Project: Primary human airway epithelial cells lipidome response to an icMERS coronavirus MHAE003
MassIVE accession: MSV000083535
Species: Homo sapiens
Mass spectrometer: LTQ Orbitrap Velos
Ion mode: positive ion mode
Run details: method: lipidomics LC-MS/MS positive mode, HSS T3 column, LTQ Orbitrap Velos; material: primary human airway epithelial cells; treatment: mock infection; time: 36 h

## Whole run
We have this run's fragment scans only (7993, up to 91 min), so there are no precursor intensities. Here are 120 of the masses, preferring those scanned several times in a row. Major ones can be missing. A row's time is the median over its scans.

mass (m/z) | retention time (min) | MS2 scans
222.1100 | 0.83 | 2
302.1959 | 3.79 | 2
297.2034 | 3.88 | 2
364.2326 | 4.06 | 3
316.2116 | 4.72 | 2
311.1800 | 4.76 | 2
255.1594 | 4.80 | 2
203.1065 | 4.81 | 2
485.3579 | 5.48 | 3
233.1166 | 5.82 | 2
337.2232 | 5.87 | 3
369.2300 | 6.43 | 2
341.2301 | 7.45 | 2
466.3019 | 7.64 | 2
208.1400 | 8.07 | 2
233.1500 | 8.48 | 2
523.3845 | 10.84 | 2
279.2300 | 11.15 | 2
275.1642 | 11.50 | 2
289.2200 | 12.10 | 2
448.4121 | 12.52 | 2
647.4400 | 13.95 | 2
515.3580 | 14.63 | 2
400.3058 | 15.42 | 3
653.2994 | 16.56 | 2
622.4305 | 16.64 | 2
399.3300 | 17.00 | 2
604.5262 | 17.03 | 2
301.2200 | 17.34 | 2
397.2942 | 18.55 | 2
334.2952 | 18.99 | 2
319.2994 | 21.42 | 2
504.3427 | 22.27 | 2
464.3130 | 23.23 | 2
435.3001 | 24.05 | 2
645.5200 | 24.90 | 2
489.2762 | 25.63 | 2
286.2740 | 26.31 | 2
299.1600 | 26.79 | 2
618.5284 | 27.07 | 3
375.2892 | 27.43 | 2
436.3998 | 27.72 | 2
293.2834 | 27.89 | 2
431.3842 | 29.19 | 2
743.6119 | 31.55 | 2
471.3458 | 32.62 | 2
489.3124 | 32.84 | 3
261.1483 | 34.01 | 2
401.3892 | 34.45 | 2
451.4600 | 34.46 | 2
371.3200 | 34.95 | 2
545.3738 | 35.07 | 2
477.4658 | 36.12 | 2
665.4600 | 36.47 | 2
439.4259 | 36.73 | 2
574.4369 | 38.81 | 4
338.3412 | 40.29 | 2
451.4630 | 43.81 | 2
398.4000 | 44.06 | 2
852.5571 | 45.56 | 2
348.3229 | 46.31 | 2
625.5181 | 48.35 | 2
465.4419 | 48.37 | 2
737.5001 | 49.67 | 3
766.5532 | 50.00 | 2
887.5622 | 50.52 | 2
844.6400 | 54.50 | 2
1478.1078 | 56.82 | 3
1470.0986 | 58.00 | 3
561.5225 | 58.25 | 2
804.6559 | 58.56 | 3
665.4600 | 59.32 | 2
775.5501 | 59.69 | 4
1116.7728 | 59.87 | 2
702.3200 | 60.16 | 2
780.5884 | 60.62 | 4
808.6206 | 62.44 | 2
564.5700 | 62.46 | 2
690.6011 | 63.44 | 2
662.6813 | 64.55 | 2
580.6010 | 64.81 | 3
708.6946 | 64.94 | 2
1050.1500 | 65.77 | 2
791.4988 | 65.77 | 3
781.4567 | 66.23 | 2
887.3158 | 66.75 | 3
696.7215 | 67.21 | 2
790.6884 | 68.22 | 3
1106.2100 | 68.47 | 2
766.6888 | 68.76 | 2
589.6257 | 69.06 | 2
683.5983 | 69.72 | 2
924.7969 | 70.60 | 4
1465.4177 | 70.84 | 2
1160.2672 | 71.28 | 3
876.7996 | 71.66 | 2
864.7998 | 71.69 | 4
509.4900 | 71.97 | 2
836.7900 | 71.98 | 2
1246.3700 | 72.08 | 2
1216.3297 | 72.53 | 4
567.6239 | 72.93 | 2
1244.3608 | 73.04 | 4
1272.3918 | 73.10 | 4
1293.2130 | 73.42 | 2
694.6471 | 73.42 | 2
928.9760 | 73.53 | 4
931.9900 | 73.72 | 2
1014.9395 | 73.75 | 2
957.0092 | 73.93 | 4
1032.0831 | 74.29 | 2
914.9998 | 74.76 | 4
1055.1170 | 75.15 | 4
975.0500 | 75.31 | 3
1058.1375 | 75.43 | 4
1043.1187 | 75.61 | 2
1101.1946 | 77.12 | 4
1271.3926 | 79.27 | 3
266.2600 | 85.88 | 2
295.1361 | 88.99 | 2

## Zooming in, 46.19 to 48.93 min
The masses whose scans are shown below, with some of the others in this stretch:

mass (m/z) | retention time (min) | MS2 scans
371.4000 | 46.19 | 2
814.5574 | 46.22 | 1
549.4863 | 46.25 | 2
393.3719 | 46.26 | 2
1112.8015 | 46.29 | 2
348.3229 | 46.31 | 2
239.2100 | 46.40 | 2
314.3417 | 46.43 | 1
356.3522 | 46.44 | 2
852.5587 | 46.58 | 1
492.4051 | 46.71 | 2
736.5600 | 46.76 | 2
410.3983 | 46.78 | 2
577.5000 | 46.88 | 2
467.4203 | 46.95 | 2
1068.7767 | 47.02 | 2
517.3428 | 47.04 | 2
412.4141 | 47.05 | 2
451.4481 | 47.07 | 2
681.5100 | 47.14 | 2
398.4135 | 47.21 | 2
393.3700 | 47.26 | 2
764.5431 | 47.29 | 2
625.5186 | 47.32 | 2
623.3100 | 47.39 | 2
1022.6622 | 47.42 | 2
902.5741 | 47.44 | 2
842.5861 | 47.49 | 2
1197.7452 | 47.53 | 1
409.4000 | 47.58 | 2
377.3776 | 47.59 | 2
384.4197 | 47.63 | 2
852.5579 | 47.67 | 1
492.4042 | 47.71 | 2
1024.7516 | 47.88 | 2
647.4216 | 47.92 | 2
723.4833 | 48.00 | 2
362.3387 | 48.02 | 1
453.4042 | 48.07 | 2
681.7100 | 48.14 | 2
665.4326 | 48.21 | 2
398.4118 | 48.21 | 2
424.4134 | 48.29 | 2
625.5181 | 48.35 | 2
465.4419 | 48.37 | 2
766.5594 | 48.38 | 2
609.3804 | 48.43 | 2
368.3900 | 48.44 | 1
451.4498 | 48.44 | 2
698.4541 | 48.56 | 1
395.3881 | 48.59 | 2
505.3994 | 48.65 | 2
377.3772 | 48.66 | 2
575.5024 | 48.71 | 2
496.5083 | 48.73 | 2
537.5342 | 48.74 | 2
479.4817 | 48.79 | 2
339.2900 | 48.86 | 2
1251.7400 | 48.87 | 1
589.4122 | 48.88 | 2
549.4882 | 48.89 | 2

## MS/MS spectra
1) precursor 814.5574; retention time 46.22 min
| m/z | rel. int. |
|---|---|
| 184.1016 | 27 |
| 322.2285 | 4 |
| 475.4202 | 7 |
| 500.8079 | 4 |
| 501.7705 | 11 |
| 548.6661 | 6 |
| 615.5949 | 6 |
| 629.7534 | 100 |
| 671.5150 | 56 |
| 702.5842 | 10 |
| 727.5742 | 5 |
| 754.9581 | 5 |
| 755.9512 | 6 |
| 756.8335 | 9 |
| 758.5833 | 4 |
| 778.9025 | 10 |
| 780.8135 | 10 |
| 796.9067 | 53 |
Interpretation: Ion formula probably C44H81NO10P+. Much of the strong signal is not assigned to this ion.

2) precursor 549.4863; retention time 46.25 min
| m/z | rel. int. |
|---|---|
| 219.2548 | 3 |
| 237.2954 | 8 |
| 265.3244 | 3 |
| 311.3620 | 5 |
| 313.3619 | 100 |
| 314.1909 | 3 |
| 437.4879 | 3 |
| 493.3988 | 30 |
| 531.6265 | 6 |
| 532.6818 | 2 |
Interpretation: Ion formula C35H65O4+; adduct and structure open. A better scan would help confirm this. Much of the strong signal is not assigned to this ion.

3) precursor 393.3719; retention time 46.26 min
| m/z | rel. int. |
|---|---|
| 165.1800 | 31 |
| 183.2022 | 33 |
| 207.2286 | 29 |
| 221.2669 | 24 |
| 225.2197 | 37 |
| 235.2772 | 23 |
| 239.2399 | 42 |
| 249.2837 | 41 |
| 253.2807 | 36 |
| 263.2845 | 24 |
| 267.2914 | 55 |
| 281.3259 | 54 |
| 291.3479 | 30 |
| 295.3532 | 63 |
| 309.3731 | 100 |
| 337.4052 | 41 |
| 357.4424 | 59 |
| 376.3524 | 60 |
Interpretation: Ion formula probably C26H49O2+. A better scan would help confirm this. Much of the strong signal is not assigned to this ion.

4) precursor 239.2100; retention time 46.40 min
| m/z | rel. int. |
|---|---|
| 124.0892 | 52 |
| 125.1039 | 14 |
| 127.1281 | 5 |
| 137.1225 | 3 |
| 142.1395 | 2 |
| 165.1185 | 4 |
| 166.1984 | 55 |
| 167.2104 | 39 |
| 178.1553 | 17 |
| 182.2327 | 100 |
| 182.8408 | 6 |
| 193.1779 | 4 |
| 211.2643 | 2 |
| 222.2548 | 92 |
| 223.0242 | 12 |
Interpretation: Ion formula C14H27N2O+; adduct and structure open. A better scan would help confirm this. Much of the strong signal is not assigned to this ion.

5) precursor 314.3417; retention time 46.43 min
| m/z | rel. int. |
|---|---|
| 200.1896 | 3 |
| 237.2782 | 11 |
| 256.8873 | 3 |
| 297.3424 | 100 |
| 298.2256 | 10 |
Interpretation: Ion formula probably C20H44NO+. A better scan would help confirm this. Much of the strong signal is not assigned to this ion.

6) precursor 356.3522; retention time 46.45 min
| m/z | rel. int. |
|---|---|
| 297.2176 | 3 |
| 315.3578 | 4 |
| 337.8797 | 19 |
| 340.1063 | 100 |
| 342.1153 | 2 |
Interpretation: Ion formula probably C22H46NO2+. Much of the strong signal is not assigned to this ion.

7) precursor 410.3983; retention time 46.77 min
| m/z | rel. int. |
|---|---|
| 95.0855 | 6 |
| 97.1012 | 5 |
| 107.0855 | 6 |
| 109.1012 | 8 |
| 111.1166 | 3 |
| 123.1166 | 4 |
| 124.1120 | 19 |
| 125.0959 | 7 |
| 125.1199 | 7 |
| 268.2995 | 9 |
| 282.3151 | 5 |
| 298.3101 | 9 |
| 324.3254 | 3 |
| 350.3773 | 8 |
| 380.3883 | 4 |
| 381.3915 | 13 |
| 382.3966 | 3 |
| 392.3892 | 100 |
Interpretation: Likely formula C26H51NO2 ([M+H]+, ion C26H52NO2+).
Annotated peaks: m/z 95.0855 C7H11+; m/z 97.1012 C7H13+; m/z 107.0855 C8H11+; m/z 109.1012 C8H13+; m/z 123.1166 C9H15+; m/z 124.1120 C8H14N+; m/z 125.0959 C8H13O+; m/z 268.2995 C18H38N+; m/z 282.3151 C19H40N+; m/z 298.3101 C19H40NO+; m/z 350.3773 C24H48N+; m/z 380.3883 C25H50NO+; m/z 392.3892 C26H50NO+

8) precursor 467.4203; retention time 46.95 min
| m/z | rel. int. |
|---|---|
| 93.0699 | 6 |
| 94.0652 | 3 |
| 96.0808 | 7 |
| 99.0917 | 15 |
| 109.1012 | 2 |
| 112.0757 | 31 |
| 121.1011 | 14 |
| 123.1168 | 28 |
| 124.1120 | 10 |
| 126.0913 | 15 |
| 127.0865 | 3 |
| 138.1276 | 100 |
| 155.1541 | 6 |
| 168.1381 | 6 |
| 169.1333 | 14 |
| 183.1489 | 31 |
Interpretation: Ion formula C28H55N2O3+; adduct and structure open. Likely class: Fatty Acyls.
Annotated peaks: m/z 93.0699 C7H9+; m/z 96.0808 C6H10N+; m/z 99.0917 C5H11N2+; m/z 112.0757 C6H10NO+; m/z 121.1011 C9H13+; m/z 123.1168 C9H15+; m/z 124.1120 C8H14N+; m/z 126.0913 C7H12NO+; m/z 138.1276 C9H16N+; m/z 155.1541 C9H19N2+; m/z 168.1381 C10H18NO+; m/z 169.1333 C9H17N2O+; m/z 183.1489 C10H19N2O+

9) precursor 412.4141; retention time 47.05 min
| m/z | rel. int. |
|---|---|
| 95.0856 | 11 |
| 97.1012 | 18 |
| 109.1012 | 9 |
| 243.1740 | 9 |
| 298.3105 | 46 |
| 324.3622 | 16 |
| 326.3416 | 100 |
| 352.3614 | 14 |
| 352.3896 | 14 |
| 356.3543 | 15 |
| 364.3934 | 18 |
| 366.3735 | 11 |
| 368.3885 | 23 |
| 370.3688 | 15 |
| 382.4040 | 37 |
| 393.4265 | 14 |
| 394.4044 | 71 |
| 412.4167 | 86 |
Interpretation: Likely formula C26H53NO2 ([M+H]+, ion C26H54NO2+).
Annotated peaks: m/z 95.0856 C7H11+; m/z 97.1012 C7H13+; m/z 109.1012 C8H13+; m/z 298.3105 C19H40NO+; m/z 324.3622 C22H46N+; m/z 326.3416 C21H44NO+; m/z 356.3543 C22H46NO2+; m/z 364.3934 C25H50N+; m/z 366.3735 C24H48NO+; m/z 368.3885 C24H50NO+; m/z 370.3688 C23H48NO2+; m/z 382.4040 C25H52NO+; m/z 394.4044 C26H52NO+; m/z 412.4167 C26H54NO2+ (precursor)

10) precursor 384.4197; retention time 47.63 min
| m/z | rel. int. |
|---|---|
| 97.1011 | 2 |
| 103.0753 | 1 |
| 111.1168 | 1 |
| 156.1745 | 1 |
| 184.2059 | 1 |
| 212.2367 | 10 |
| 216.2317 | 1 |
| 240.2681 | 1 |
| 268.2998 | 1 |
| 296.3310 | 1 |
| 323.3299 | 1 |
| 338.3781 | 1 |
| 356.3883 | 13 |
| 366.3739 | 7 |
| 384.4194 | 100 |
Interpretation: Ion formula probably C25H54NO+.
Annotated peaks: m/z 97.1011 C7H13+; m/z 111.1168 C8H15+; m/z 156.1745 C10H22N+; m/z 184.2059 C12H26N+; m/z 212.2367 C14H30N+; m/z 216.2317 C13H30NO+; m/z 240.2681 C16H34N+; m/z 268.2998 C18H38N+; m/z 296.3310 C20H42N+; m/z 338.3781 C23H48N+; m/z 356.3883 C23H50NO+; m/z 384.4194 C25H54NO+ (precursor)

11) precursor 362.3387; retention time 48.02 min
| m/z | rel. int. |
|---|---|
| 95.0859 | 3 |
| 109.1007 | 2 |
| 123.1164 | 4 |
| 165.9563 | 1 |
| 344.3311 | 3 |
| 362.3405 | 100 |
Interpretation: Ion C24H44NO+; neutral C24H43NO, RDBE 4; structure open.
Annotated peaks: m/z 95.0859 C7H11+; m/z 109.1007 C8H13+; m/z 123.1164 C9H15+; m/z 344.3311 C24H42N+; m/z 362.3405 C24H44NO+ (precursor)

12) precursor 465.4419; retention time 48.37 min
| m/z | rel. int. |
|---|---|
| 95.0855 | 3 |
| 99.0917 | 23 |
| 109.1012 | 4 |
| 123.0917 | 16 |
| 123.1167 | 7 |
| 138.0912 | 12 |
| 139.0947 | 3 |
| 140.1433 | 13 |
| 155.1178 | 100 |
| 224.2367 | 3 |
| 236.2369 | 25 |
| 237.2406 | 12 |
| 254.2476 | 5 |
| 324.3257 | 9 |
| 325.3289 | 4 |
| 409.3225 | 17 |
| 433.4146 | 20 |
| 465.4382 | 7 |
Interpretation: Losses from the precursor: CH4O to 433.4146. Candidate ion formulas, none certain: C29H57N2O2+ 0.72. Top candidate: [M+H]+ of C29H56N2O2. Under C29H57N2O2+: peaks explained: 433.4146 C28H53N2O+, 324.3257 C21H42NO+, 254.2476 C16H32NO+, 236.2369 C16H30N+, 155.1178 C8H15N2O+, 140.1433 C9H18N+, 138.0912 C8H12NO+, 123.1167 C9H15+, 123.0917 C7H11N2+, 99.0917 C5H11N2+.

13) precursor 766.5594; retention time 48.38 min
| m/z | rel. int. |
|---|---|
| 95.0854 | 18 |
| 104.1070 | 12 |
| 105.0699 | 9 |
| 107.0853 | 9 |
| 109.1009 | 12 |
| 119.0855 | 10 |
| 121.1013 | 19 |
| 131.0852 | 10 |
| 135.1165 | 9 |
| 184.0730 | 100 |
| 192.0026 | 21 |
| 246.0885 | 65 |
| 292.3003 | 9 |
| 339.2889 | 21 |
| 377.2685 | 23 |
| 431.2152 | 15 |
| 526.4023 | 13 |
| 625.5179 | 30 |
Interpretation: Ion formula probably C40H81NO10P+. A better scan would help confirm this.
Annotated peaks: m/z 95.0854 C7H11+; m/z 105.0699 C8H9+; m/z 107.0853 C8H11+; m/z 109.1009 C8H13+; m/z 119.0855 C9H11+; m/z 121.1013 C9H13+; m/z 131.0852 C10H11+; m/z 135.1165 C10H15+; m/z 184.0730 C5H15NO4P+; m/z 246.0885 C10H17NO4P+; m/z 292.3003 C20H38N+; m/z 339.2889 C21H39O3+; m/z 377.2685 C23H37O4+; m/z 625.5179 C34H74O7P+

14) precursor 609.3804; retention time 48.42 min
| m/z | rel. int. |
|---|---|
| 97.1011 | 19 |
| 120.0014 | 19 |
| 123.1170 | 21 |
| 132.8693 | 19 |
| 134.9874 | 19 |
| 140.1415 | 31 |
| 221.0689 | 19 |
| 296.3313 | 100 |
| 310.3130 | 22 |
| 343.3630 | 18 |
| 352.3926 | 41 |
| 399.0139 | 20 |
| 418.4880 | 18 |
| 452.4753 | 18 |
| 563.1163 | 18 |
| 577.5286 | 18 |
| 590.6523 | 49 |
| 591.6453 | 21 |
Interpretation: By mass alone: 123.1170 C9H15+, 97.1011 C7H13+.

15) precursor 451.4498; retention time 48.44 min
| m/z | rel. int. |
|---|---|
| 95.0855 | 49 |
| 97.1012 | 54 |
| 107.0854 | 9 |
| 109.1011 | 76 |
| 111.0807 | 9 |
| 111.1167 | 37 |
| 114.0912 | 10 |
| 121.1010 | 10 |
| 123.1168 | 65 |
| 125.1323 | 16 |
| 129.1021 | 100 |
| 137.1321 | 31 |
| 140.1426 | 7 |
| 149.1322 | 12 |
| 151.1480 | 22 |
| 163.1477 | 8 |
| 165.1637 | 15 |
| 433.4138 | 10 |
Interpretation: By mass alone: 165.1637 C12H21+, 151.1480 C11H19+, 149.1322 C11H17+, 140.1426 C9H18N+, 125.1323 C9H17+, 123.1168 C9H15+, 121.1010 C9H13+, 111.1167 C8H15+, 109.1011 C8H13+, 107.0854 C8H11+, 97.1012 C7H13+, 95.0855 C7H11+.

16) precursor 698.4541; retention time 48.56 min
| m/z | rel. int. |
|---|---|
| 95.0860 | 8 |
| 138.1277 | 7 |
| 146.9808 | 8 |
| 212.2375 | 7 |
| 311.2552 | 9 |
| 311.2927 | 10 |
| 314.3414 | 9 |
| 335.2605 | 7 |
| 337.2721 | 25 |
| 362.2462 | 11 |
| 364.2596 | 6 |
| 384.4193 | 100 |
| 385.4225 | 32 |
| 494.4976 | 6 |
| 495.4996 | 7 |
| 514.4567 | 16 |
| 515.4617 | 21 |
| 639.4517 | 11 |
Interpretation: By mass alone: 138.1277 C9H16N+, 95.0860 C7H11+.

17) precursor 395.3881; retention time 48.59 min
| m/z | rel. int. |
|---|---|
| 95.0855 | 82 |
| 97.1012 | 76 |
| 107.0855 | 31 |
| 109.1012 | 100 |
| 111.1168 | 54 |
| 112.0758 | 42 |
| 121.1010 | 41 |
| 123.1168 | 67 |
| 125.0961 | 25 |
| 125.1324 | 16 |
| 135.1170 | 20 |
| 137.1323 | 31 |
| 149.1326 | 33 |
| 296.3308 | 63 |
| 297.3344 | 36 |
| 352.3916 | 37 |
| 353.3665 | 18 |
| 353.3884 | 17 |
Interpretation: Likely formula C26H50O2 ([M+H]+, ion C26H51O2+).
Annotated peaks: m/z 95.0855 C7H11+; m/z 97.1012 C7H13+; m/z 107.0855 C8H11+; m/z 109.1012 C8H13+; m/z 111.1168 C8H15+; m/z 121.1010 C9H13+; m/z 123.1168 C9H15+; m/z 125.0961 C8H13O+; m/z 125.1324 C9H17+; m/z 135.1170 C10H15+; m/z 137.1323 C10H17+; m/z 149.1326 C11H17+

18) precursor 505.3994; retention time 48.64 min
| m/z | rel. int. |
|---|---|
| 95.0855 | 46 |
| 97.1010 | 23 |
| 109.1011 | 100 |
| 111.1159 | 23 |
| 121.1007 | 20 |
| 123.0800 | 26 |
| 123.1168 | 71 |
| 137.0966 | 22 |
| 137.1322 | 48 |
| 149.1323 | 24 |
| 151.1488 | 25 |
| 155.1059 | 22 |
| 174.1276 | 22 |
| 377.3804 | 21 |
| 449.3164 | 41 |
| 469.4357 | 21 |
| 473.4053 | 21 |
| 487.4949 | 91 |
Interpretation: By mass alone: 174.1276 C12H16N+, 151.1488 C11H19+, 149.1323 C11H17+, 137.1322 C10H17+, 123.1168 C9H15+, 111.1159 C8H15+, 109.1011 C8H13+, 97.1010 C7H13+, 95.0855 C7H11+.

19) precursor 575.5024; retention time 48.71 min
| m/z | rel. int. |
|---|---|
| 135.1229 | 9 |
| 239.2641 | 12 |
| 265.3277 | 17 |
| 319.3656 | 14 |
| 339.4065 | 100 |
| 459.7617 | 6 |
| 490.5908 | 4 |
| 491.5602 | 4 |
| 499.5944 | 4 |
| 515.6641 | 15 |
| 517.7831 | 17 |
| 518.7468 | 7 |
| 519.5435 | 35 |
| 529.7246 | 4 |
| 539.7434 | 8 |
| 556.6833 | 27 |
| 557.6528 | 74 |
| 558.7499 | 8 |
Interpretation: Ion formula C37H67O4+; adduct and structure open. A better scan would help confirm this. Much of the strong signal is not assigned to this ion.

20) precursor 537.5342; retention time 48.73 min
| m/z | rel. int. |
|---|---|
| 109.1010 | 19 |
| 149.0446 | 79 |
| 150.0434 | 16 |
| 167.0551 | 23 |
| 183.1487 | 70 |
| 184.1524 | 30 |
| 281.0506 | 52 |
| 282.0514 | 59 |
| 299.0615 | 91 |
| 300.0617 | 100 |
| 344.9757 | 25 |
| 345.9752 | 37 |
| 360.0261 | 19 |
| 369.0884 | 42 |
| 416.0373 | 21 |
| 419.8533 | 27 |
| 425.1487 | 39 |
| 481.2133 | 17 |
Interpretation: By mass alone: 109.1010 C8H13+.

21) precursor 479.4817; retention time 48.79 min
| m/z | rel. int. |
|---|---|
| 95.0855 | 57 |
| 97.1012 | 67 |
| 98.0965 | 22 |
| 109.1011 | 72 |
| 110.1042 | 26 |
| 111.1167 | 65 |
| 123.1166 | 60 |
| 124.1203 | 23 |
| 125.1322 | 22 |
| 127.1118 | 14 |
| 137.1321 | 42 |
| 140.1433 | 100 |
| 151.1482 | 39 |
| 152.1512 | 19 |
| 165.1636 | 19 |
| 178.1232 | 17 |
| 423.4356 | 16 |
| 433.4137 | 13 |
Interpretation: By mass alone: 165.1636 C12H21+, 151.1482 C11H19+, 140.1433 C9H18N+, 137.1321 C10H17+, 125.1322 C9H17+, 123.1166 C9H15+, 111.1167 C8H15+, 109.1011 C8H13+, 98.0965 C6H12N+, 97.1012 C7H13+, 95.0855 C7H11+.

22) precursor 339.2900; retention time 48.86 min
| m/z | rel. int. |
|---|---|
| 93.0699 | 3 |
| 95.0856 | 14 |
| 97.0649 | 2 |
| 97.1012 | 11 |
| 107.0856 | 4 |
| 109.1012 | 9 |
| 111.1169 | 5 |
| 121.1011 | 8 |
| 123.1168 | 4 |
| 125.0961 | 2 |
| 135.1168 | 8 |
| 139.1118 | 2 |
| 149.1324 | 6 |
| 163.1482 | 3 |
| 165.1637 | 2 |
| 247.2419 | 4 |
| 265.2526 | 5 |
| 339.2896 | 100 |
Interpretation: Likely formula C21H40O4 ([M+H-H2O]+, ion C21H39O3+).
Annotated peaks: m/z 93.0699 C7H9+; m/z 95.0856 C7H11+; m/z 97.0649 C6H9O+; m/z 97.1012 C7H13+; m/z 107.0856 C8H11+; m/z 109.1012 C8H13+; m/z 111.1169 C8H15+; m/z 121.1011 C9H13+; m/z 123.1168 C9H15+; m/z 125.0961 C8H13O+; m/z 135.1168 C10H15+; m/z 139.1118 C9H15O+; m/z 149.1324 C11H17+; m/z 163.1482 C12H19+; m/z 165.1637 C12H21+; m/z 247.2419 C18H31+; m/z 265.2526 C18H33O+; m/z 339.2896 C21H39O3+ (precursor)

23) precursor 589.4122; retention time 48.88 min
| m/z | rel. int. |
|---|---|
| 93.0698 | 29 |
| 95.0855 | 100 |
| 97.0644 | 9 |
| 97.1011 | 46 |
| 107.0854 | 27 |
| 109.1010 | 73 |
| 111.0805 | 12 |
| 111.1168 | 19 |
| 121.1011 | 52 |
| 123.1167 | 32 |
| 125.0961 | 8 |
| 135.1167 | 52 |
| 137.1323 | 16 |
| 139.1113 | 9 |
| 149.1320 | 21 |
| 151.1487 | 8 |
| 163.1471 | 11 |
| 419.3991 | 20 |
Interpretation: By mass alone: 151.1487 C11H19+, 137.1323 C10H17+, 135.1167 C10H15+, 123.1167 C9H15+, 121.1011 C9H13+, 111.1168 C8H15+, 109.1010 C8H13+, 107.0854 C8H11+, 97.1011 C7H13+, 95.0855 C7H11+, 93.0698 C7H9+. Candidate ion formulas, none certain: C35H57O7+ 0.09.

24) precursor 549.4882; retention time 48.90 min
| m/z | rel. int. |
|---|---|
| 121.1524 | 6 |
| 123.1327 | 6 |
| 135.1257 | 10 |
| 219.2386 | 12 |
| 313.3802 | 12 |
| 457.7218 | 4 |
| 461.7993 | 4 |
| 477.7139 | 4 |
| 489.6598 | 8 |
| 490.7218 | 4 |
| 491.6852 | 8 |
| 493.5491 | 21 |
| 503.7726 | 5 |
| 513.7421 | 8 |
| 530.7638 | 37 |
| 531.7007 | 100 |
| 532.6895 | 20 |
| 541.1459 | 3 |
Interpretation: Ion formula C35H65O4+; adduct and structure open. A better scan would help confirm this.

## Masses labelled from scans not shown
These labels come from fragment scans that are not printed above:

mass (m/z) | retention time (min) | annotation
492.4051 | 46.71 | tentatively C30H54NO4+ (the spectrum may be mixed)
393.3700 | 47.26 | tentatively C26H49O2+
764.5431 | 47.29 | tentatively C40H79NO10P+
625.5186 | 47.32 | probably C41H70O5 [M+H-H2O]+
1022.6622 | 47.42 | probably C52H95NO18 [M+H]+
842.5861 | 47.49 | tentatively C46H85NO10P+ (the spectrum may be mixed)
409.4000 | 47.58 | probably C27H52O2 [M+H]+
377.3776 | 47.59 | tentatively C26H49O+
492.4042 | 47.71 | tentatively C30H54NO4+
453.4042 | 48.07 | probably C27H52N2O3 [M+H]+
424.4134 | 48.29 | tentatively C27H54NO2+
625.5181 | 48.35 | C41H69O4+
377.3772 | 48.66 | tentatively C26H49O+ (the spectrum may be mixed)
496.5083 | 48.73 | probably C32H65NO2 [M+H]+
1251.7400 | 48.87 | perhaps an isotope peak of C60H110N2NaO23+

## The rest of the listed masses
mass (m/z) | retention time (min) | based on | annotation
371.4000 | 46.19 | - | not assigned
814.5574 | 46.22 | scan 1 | tentatively C44H81NO10P+ (the spectrum may be mixed)
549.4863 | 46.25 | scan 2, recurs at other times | probably C35H65O4+ (the spectrum may be mixed) (perhaps background, or a peak's tail)
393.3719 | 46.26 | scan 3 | tentatively C26H49O2+ (the spectrum may be mixed)
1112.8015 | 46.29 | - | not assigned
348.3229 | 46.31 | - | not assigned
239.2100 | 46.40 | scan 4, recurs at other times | probably C14H27N2O+ (the spectrum may be mixed) (perhaps background, or a peak's tail)
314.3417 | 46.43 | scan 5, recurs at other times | tentatively C20H44NO+ (the spectrum may be mixed) (perhaps background, or a peak's tail)
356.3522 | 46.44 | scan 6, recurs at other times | tentatively C22H46NO2+ (the spectrum may be mixed) (perhaps background, or a peak's tail)
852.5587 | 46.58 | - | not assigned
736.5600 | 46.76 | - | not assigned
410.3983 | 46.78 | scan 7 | probably C26H51NO2 [M+H]+
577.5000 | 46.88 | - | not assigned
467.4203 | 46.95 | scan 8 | C28H55N2O3+
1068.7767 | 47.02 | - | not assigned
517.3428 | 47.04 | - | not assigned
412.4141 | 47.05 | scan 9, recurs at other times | probably C26H53NO2 [M+H]+ (perhaps background, or a peak's tail)
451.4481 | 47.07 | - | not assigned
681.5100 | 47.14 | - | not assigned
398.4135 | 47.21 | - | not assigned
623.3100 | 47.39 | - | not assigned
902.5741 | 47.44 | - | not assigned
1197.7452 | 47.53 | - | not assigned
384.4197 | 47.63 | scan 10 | tentatively C25H54NO+
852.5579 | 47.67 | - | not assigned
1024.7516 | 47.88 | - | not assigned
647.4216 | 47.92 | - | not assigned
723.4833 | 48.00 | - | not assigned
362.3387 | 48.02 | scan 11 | C24H44NO+
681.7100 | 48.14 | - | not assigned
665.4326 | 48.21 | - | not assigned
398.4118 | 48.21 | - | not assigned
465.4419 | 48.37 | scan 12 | not assigned
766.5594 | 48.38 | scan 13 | tentatively C40H81NO10P+
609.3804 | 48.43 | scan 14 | not assigned
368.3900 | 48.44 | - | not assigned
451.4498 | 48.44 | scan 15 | not assigned
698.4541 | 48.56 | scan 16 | not assigned
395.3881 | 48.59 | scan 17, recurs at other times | probably C26H50O2 [M+H]+ (perhaps background, or a peak's tail)
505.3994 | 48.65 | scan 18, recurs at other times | not assigned (perhaps background, or a peak's tail)
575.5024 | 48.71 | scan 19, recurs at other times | probably C37H67O4+ (the spectrum may be mixed) (perhaps background, or a peak's tail)
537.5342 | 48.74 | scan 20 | not assigned
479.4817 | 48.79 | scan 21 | not assigned
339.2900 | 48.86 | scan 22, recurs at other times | probably C21H40O4 [M+H-H2O]+ (perhaps background, or a peak's tail)
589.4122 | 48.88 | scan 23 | not assigned
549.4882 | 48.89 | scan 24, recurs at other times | probably C35H65O4+ (perhaps background, or a peak's tail)